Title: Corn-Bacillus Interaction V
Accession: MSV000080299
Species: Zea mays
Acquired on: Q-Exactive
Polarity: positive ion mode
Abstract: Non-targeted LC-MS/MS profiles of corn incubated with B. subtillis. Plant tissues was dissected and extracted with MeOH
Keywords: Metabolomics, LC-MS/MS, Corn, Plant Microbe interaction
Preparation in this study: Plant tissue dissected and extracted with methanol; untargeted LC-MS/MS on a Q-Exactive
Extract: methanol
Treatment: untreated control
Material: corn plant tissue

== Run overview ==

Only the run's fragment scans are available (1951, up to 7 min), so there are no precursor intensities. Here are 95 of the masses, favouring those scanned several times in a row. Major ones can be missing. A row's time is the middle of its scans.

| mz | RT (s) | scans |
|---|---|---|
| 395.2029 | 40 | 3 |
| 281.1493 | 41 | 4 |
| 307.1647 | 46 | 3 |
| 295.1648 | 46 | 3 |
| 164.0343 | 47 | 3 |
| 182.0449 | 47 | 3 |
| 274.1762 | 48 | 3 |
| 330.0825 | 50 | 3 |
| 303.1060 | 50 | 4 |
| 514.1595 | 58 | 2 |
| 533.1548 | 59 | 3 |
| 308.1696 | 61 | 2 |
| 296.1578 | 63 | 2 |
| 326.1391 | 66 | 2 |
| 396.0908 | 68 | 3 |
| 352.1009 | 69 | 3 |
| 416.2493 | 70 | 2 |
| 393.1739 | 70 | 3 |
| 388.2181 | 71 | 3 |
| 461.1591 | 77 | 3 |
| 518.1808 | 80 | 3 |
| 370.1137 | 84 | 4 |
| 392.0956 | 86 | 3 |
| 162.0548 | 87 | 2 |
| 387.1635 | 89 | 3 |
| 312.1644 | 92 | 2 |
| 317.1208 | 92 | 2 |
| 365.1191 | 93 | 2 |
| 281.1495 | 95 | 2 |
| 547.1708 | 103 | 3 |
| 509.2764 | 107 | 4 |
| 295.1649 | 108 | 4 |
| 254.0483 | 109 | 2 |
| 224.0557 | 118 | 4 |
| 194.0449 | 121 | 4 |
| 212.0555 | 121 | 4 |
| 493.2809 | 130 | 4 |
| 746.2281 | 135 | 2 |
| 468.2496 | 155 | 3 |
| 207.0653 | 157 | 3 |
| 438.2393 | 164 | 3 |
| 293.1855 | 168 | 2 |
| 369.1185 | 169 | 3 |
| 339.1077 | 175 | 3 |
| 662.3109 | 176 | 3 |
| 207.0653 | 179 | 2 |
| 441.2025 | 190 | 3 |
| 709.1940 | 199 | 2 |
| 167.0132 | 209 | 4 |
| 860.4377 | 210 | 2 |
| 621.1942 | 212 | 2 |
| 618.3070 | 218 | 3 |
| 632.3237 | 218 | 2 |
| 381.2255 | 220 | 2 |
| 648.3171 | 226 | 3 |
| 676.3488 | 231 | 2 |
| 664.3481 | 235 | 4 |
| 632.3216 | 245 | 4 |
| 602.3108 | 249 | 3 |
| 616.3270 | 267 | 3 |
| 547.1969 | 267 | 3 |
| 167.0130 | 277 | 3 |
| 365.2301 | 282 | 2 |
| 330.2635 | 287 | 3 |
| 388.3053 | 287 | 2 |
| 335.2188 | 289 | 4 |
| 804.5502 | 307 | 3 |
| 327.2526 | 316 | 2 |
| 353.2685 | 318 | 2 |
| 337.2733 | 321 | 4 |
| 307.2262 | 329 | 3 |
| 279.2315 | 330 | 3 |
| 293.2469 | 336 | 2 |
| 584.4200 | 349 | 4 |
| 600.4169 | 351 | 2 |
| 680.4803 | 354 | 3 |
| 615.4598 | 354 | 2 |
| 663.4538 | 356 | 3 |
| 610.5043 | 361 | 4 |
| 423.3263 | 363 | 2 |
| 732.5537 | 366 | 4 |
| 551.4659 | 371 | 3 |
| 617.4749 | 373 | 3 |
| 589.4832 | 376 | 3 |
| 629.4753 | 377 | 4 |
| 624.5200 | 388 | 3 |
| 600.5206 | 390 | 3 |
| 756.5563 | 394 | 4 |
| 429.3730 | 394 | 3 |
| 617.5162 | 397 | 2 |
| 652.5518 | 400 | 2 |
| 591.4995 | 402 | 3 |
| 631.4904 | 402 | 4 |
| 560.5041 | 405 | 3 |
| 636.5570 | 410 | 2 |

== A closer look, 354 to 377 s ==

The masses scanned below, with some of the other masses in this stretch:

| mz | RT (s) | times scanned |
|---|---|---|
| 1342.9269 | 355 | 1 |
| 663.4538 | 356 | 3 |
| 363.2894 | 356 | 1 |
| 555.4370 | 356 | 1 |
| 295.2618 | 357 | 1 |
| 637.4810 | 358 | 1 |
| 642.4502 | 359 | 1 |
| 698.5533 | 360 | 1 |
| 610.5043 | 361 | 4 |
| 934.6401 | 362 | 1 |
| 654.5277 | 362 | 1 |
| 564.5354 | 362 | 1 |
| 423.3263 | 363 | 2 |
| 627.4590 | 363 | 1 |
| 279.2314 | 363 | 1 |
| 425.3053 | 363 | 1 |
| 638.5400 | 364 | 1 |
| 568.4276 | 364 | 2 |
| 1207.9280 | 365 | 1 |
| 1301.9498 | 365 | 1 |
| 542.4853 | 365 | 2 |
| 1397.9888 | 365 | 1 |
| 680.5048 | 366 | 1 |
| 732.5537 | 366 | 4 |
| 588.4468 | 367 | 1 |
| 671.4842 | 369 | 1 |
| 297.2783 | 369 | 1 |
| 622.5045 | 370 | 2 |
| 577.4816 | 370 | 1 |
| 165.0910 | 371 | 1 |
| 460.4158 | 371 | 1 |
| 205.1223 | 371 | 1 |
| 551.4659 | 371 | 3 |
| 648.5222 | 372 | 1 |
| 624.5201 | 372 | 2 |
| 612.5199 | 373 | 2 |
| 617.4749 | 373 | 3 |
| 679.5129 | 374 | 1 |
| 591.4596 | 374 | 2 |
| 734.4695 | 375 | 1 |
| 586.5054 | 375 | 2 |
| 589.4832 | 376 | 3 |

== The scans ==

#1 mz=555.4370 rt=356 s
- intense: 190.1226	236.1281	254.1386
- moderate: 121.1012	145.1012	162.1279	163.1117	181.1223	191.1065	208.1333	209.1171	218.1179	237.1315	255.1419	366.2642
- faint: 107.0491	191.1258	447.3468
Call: Ion formula probably C31H59N2O6+.
Assigned peaks: 447.3468: C28H47O4+ | 366.2642: C21H36NO4+ (loss of C10H23NO2) | 254.1386: C13H20NO4+ | 236.1281: C13H18NO3+ | 218.1179: C13H16NO2+ | 209.1171: C12H17O3+ | 208.1333: C12H18NO2+ | 191.1065: C12H15O2+ | 190.1226: C12H16NO+ | 181.1223: C11H17O2+ | 163.1117: C11H15O+ | 162.1279: C11H16N+ | 145.1012: C11H13+ | 121.1012: C9H13+ | 107.0491: C7H7O+

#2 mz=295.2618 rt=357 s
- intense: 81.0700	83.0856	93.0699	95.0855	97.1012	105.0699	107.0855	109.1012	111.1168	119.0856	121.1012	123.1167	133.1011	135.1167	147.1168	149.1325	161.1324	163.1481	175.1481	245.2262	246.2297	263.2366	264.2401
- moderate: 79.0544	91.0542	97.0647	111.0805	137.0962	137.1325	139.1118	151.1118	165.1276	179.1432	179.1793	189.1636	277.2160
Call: C19H35O2+; most likely C19H34O2 as [M+H]+. No structure assigned.
Assigned peaks: 263.2366: C18H31O+ (loss of CH4O) | 245.2262: C18H29+ | 179.1793: C13H23+ (loss of C6H12O2) | 179.1432: C12H19O+ (loss of C7H16O) | 165.1276: C11H17O+ (loss of C8H18O) | 163.1481: C12H19+ (loss of C7H16O2) | 161.1324: C12H17+ | 151.1118: C10H15O+ (loss of C9H20O) | 149.1325: C11H17+ (loss of C8H18O2) | 147.1168: C11H15+ | 139.1118: C9H15O+ (loss of C10H20O) | 137.1325: C10H17+ (loss of C9H18O2) | 137.0962: C9H13O+ (loss of C10H22O) | 135.1167: C10H15+ (loss of C9H20O2) | 133.1011: C10H13+ | 123.1167: C9H15+ (loss of C10H20O2) | 121.1012: C9H13+ (loss of C10H22O2) | 119.0856: C9H11+ | 111.1168: C8H15+ (loss of C11H20O2) | 111.0805: C7H11O+ (loss of C12H24O) | 109.1012: C8H13+ (loss of C11H22O2) | 107.0855: C8H11+ (loss of C11H24O2) | 105.0699: C8H9+ | 97.1012: C7H13+ (loss of C12H22O2) | 97.0647: C6H9O+ (loss of C13H26O) | 95.0855: C7H11+ | 93.0699: C7H9+ | 91.0542: C7H7+ | 83.0856: C6H11+ | 81.0700: C6H9+ | 79.0544: C6H7+

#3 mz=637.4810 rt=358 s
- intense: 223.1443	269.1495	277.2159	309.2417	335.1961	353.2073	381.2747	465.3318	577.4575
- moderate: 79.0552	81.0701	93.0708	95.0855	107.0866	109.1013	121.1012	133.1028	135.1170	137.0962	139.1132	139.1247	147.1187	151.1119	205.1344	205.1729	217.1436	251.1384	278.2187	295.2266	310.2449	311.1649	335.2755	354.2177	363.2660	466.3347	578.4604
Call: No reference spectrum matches. Formula candidates: C36H65N2O7+ 0.08. By mass alone: 135.1170 C10H15+, 121.1012 C9H13+, 109.1013 C8H13+, 95.0855 C7H11+, 93.0708 C7H9+, 81.0701 C6H9+, 79.0552 C6H7+.

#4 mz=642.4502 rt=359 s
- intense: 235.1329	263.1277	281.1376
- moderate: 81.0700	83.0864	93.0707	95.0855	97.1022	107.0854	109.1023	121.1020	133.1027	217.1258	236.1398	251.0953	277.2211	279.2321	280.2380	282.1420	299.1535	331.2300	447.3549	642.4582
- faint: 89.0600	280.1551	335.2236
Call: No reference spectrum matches. No confident formula. By mass alone: 121.1020 C9H13+, 107.0854 C8H11+, 95.0855 C7H11+, 93.0707 C7H9+, 83.0864 C6H11+, 81.0700 C6H9+.

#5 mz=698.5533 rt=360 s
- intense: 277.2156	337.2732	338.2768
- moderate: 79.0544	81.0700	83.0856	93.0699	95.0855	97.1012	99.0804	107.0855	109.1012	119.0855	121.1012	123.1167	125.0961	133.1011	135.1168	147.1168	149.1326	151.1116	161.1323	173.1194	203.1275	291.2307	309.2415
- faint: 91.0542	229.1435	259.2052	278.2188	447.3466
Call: C40H76NO8+; most likely C40H72O8 as [M+NH4]+. No structure assigned.
Assigned peaks: 337.2732: C21H37O3+ | 309.2415: C19H33O3+ | 291.2307: C19H31O2+ | 277.2156: C18H29O2+ | 259.2052: C18H27O+ | 229.1435: C12H21O4+ | 203.1275: C10H19O4+ | 161.1323: C12H17+ | 151.1116: C10H15O+ | 149.1326: C11H17+ | 147.1168: C11H15+ | 135.1168: C10H15+ | 133.1011: C10H13+ | 125.0961: C8H13O+ | 123.1167: C9H15+ | 121.1012: C9H13+ | 119.0855: C9H11+ | 109.1012: C8H13+ | 107.0855: C8H11+ | 99.0804: C6H11O+ | 97.1012: C7H13+ | 95.0855: C7H11+ | 93.0699: C7H9+ | 91.0542: C7H7+ | 83.0856: C6H11+ | 81.0700: C6H9+ | 79.0544: C6H7+

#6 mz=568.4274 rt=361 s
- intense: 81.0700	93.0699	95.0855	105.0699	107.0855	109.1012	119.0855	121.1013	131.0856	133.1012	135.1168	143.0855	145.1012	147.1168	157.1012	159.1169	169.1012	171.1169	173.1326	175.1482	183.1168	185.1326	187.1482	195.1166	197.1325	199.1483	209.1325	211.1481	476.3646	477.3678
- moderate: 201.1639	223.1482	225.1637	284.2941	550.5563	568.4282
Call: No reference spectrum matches. Formula candidates: C36H59NO2P+ 0.08. By mass alone: 173.1326 C13H17+, 171.1169 C13H15+, 169.1012 C13H13+, 159.1169 C12H15+, 157.1012 C12H13+, 147.1168 C11H15+, 145.1012 C11H13+, 143.0855 C11H11+, 135.1168 C10H15+, 133.1012 C10H13+, 131.0856 C10H11+, 121.1013 C9H13+, 119.0855 C9H11+, 109.1012 C8H13+, 107.0855 C8H11+, 105.0699 C8H9+, 95.0855 C7H11+, 93.0699 C7H9+, 81.0700 C6H9+.

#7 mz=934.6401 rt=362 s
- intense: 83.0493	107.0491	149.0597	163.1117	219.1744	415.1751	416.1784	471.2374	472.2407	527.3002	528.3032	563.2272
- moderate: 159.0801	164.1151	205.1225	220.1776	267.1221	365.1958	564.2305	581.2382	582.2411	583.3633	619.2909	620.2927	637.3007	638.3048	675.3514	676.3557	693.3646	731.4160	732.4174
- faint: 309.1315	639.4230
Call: Likely CC(C)(C)c1cc(CCC(=O)OCC(CO)(COC(=O)CCc2cc(C(C)(C)C)c(O)c(C(C)(C)C)c2)COC(=O)CCc2cc(C(C)(C)C)c(O)c(C(C)(C)C)c2)cc(C(C)(C)C)c1O (C56H84O10, [M+NH4]+).
Possible structures for C56H84O10 [M+NH4]+ (probability): CC(C)(C)c1cc(CCC(=O)OCC(CO)(COC(=O)CCc2cc(C(C)(C)C)c(O)c(C(C)(C)C)c2)COC(=O)CCc2cc(C(C)(C)C)c(O)c(C(C)(C)C)c2)cc(C(C)(C)C)c1O: 75% | not listed: 25%
Assigned peaks: 693.3646: C40H53O10+ | 639.4230: C39H59O7+ | 637.3007: C36H45O10+ | 583.3633: C35H51O7+ | 581.2382: C32H37O10+ | 527.3002: C31H43O7+ | 471.2374: C27H35O7+ | 415.1751: C23H27O7+ | 365.1958: C20H29O6+ | 309.1315: C16H21O6+ | 267.1221: C14H19O5+ | 219.1744: C15H23O+ | 205.1225: C13H17O2+ | 163.1117: C11H15O+ | 159.0801: C11H11O+ | 149.0597: C9H9O2+ | 107.0491: C7H7O+ hydroxybenzyl | 83.0493: C5H7O+

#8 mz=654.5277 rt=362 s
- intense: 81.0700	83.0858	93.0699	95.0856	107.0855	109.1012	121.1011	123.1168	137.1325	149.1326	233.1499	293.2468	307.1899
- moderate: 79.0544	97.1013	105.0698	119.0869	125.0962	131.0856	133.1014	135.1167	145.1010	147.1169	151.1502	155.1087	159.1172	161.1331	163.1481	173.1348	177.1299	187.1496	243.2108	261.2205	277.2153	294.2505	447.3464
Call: C38H72NO7+; most likely C38H68O7 as [M+NH4]+. No structure assigned.
Assigned peaks: 307.1899: C18H27O4+ | 293.2468: C19H33O2+ | 277.2153: C18H29O2+ | 261.2205: C18H29O+ | 243.2108: C18H27+ | 163.1481: C12H19+ | 161.1331: C12H17+ | 159.1172: C12H15+ | 149.1326: C11H17+ | 147.1169: C11H15+ | 145.1010: C11H13+ | 137.1325: C10H17+ | 135.1167: C10H15+ | 133.1014: C10H13+ | 131.0856: C10H11+ | 125.0962: C8H13O+ | 123.1168: C9H15+ | 121.1011: C9H13+ | 109.1012: C8H13+ | 107.0855: C8H11+ | 105.0698: C8H9+ | 97.1013: C7H13+ | 95.0856: C7H11+ | 93.0699: C7H9+ | 83.0858: C6H11+ | 81.0700: C6H9+ | 79.0544: C6H7+

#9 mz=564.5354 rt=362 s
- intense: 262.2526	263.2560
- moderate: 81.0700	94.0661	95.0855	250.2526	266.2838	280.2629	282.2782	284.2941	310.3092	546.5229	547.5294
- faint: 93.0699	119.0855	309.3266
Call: A weak lead: Cer 36:2;O2, C36H69NO3, [M+H]+. This scan alone may not settle the call.
Assigned peaks: 546.5229: C36H68NO2+ (loss of H2O) | 310.3092: C20H40NO+ | 284.2941: C18H38NO+ | 282.2782: C18H36NO+ | 280.2629: C18H34NO+ | 266.2838: C18H36N+ | 262.2526: C18H32N+ | 250.2526: C17H32N+ | 119.0855: C9H11+ | 95.0855: C7H11+ | 94.0661: C6H8N+ | 93.0699: C7H9+ | 81.0700: C6H9+

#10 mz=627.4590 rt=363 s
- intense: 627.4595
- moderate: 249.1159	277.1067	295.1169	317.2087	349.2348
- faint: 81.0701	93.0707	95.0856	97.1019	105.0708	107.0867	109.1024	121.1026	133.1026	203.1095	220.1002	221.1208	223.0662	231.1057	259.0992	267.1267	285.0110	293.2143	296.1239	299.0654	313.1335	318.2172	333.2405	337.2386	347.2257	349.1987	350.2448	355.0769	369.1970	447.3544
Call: C37H64NaO6+; most likely C37H64O6 as [M+Na]+. No structure assigned.
Assigned peaks: 627.4595: C37H64NaO6+ (precursor) | 349.2348: C19H34NaO4+ | 349.1987: C18H30NaO5+ | 337.2386: C20H33O4+ | 317.2087: C18H30NaO3+ | 277.1067: C15H17O5+ | 105.0708: C8H9+ | 97.1019: C7H13+ | 95.0856: C7H11+ | 93.0707: C7H9+ | 81.0701: C6H9+

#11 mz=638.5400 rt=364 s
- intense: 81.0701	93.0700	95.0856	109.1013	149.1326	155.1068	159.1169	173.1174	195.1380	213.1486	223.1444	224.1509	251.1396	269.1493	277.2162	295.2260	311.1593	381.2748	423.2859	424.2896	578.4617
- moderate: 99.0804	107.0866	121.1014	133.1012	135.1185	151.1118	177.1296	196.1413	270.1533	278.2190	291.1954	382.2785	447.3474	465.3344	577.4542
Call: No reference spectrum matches. No confident formula. By mass alone: 159.1169 C12H15+, 149.1326 C11H17+, 133.1012 C10H13+, 121.1014 C9H13+, 109.1013 C8H13+, 95.0856 C7H11+, 93.0700 C7H9+, 81.0701 C6H9+.

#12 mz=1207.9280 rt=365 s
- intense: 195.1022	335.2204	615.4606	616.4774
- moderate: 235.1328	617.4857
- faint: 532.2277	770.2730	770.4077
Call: The ion is C72H128NaO12+. This ion alone may not settle the call. Much of the strong signal is not assigned to this ion.

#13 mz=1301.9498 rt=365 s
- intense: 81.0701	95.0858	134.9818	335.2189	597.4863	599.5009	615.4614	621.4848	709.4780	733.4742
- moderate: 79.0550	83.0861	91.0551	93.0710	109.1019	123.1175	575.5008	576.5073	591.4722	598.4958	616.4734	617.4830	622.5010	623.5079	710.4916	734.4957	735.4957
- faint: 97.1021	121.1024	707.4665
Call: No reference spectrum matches. No confident formula. By mass alone: 123.1175 C9H15+, 109.1019 C8H13+, 95.0858 C7H11+, 91.0551 C7H7+, 83.0861 C6H11+, 81.0701 C6H9+, 79.0550 C6H7+.

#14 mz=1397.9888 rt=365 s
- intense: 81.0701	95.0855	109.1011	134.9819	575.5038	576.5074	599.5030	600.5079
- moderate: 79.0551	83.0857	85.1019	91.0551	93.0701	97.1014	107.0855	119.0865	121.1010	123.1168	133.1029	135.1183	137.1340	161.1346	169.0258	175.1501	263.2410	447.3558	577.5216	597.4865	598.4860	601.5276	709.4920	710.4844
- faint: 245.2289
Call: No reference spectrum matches. No confident formula. By mass alone: 123.1168 C9H15+, 121.1010 C9H13+, 119.0865 C9H11+, 109.1011 C8H13+, 107.0855 C8H11+, 97.1014 C7H13+, 95.0855 C7H11+, 93.0701 C7H9+, 91.0551 C7H7+, 85.1019 C6H13+, 83.0857 C6H11+, 81.0701 C6H9+, 79.0551 C6H7+.

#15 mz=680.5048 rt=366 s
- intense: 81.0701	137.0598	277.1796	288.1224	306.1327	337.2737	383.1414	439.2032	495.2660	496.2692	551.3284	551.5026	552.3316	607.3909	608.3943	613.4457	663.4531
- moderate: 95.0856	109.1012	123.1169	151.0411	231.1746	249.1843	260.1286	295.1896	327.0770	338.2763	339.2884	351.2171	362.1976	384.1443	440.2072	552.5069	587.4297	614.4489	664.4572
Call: Ion formula probably C39H70NO8+. This scan alone may not settle the call. Much of the strong signal is not assigned to this ion.

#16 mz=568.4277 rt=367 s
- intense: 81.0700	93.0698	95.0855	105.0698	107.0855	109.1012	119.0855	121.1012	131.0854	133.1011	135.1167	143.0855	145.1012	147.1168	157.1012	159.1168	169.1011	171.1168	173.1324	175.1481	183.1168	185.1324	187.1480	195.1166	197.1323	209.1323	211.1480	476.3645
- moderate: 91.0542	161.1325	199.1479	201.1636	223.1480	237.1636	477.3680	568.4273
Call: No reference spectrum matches. Formula candidates: C36H59NO2P+ 0.10. By mass alone: 173.1324 C13H17+, 171.1168 C13H15+, 169.1011 C13H13+, 161.1325 C12H17+, 159.1168 C12H15+, 157.1012 C12H13+, 147.1168 C11H15+, 145.1012 C11H13+, 143.0855 C11H11+, 135.1167 C10H15+, 133.1011 C10H13+, 131.0854 C10H11+, 121.1012 C9H13+, 119.0855 C9H11+, 109.1012 C8H13+, 107.0855 C8H11+, 105.0698 C8H9+, 95.0855 C7H11+, 93.0698 C7H9+, 91.0542 C7H7+, 81.0700 C6H9+.

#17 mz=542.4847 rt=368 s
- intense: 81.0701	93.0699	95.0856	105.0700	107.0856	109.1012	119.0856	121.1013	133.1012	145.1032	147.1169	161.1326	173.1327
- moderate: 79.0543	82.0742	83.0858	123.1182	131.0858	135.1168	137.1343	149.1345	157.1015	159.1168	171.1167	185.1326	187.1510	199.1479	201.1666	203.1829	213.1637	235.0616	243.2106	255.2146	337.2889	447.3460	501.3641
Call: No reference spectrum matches. No confident formula. By mass alone: 173.1327 C13H17+, 171.1167 C13H15+, 161.1326 C12H17+, 159.1168 C12H15+, 157.1015 C12H13+, 147.1169 C11H15+, 135.1168 C10H15+, 133.1012 C10H13+, 131.0858 C10H11+, 121.1013 C9H13+, 119.0856 C9H11+, 109.1012 C8H13+, 107.0856 C8H11+, 105.0700 C8H9+, 95.0856 C7H11+, 93.0699 C7H9+, 83.0858 C6H11+, 81.0701 C6H9+, 79.0543 C6H7+.

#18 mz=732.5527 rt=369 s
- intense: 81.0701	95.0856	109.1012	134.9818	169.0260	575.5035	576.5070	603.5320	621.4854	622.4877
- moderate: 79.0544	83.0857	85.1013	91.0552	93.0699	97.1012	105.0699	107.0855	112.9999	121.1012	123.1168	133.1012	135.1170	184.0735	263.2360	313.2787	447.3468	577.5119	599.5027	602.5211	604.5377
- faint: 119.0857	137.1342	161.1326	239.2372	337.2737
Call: Ion formula probably C40H79NO8P+.
Assigned peaks: 621.4854: C34H70O7P+ (loss of C6H9NO) | 603.5320: C39H71O4+ | 599.5027: C39H67O4+ | 575.5035: C37H67O4+ | 337.2737: C21H37O3+ | 263.2360: C18H31O+ | 239.2372: C16H31O+ | 184.0735: C5H15NO4P+ | 169.0260: C4H10O5P+ | 161.1326: C12H17+ | 135.1170: C10H15+ | 133.1012: C10H13+ | 123.1168: C9H15+ | 121.1012: C9H13+ | 119.0857: C9H11+ | 112.9999: CH6O4P+ | 109.1012: C8H13+ | 107.0855: C8H11+ | 105.0699: C8H9+ | 97.1012: C7H13+ | 95.0856: C7H11+ | 93.0699: C7H9+ | 91.0552: C7H7+ | 85.1013: C6H13+ | 83.0857: C6H11+ | 81.0701: C6H9+ | 79.0544: C6H7+

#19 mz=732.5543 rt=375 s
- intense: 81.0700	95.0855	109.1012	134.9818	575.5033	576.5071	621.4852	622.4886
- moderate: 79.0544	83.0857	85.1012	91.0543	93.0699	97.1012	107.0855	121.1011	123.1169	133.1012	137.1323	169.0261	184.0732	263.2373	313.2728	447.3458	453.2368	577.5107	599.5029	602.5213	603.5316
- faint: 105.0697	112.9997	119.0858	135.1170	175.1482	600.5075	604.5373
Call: Ion formula probably C40H79NO8P+.
Assigned peaks: 621.4852: C34H70O7P+ (loss of C6H9NO) | 603.5316: C39H71O4+ | 599.5029: C39H67O4+ | 575.5033: C37H67O4+ | 313.2728: C19H37O3+ | 263.2373: C18H31O+ | 184.0732: C5H15NO4P+ | 175.1482: C13H19+ | 169.0261: C4H10O5P+ | 137.1323: C10H17+ | 135.1170: C10H15+ | 133.1012: C10H13+ | 123.1169: C9H15+ | 121.1011: C9H13+ | 119.0858: C9H11+ | 112.9997: CH6O4P+ | 109.1012: C8H13+ | 107.0855: C8H11+ | 105.0697: C8H9+ | 97.1012: C7H13+ | 95.0855: C7H11+ | 93.0699: C7H9+ | 91.0543: C7H7+ | 85.1012: C6H13+ | 83.0857: C6H11+ | 81.0700: C6H9+ | 79.0544: C6H7+

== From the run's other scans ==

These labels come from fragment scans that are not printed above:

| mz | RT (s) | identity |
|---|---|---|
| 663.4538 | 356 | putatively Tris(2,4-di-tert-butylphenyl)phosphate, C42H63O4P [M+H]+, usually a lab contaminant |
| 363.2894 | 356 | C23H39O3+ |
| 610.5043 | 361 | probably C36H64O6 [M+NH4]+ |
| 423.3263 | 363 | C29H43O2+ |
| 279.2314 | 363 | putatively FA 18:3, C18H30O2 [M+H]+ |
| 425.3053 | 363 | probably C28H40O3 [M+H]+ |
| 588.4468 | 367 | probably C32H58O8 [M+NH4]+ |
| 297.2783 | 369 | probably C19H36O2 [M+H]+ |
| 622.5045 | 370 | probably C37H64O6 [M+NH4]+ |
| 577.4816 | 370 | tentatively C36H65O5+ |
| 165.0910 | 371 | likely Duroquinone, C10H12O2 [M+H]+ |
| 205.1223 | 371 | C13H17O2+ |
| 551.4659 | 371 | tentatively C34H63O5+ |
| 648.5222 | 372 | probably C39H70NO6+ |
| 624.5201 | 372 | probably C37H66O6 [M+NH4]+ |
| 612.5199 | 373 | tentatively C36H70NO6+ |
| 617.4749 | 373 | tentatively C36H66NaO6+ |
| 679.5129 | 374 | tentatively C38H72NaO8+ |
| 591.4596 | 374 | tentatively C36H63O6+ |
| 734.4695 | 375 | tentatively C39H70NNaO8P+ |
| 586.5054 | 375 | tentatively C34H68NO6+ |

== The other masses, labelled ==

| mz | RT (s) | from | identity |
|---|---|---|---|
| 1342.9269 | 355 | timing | probably [2M+NH4]+ of the molecule that gives 663.4538 (putatively Tris(2,4-di-tert-butylphenyl)phosphate), usually a lab contaminant |
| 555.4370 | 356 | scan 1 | tentatively C31H59N2O6+ |
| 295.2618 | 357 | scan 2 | probably C19H34O2 [M+H]+ |
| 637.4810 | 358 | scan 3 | unknown |
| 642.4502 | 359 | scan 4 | unknown |
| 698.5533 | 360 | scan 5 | probably C40H72O8 [M+NH4]+ |
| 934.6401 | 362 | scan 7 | likely CC(C)(C)c1cc(CCC(=O)OCC(CO)(COC(=O)CCc2cc(C(C)(C)C)c(O)c(C(C)(C)C)c2)COC(=O)CCc2cc(C(C)(C)C)c(O)c(C(C)(C)C)c2)cc(C(C)(C)C)c1O, C56H84O10 [M+NH4]+, usually a lab contaminant |
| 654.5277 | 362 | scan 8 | probably C38H68O7 [M+NH4]+ |
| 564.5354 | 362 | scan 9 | tentatively Cer 36:2;O2, C36H69NO3 [M+H]+ |
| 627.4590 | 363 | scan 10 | probably C37H64O6 [M+Na]+ |
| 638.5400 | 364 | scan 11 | unknown |
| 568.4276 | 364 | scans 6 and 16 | unknown |
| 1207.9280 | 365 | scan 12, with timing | probably [2M+Na]+ of the molecule that gives 610.5043 (C36H64O6) |
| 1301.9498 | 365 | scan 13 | unknown |
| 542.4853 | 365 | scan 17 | unknown |
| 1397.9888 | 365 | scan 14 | unknown |
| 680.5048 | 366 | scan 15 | tentatively C39H70NO8+ (the spectrum may be mixed) |
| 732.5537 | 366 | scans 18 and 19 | tentatively C40H79NO8P+ |
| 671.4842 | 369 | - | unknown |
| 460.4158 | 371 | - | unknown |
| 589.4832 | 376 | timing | probably [M+H-H2O]+ of the molecule that gives 624.5201 (C37H66O6) |

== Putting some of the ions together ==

- At 356 s, 2 masses probably come from one molecule, putatively Tris(2,4-di-tert-butylphenyl)phosphate (C42H63O4P), usually a lab contaminant: 663.4538 [M+H]+ and 1342.9269 [2M+NH4]+.
- At 361 s, 2 masses probably come from one molecule, C36H64O6: 610.5043 [M+NH4]+ and 1207.9280 [2M+Na]+.
- At 372 s, 2 masses probably come from one molecule, C37H66O6: 624.5201 [M+NH4]+ and 589.4832 [M+H-H2O]+.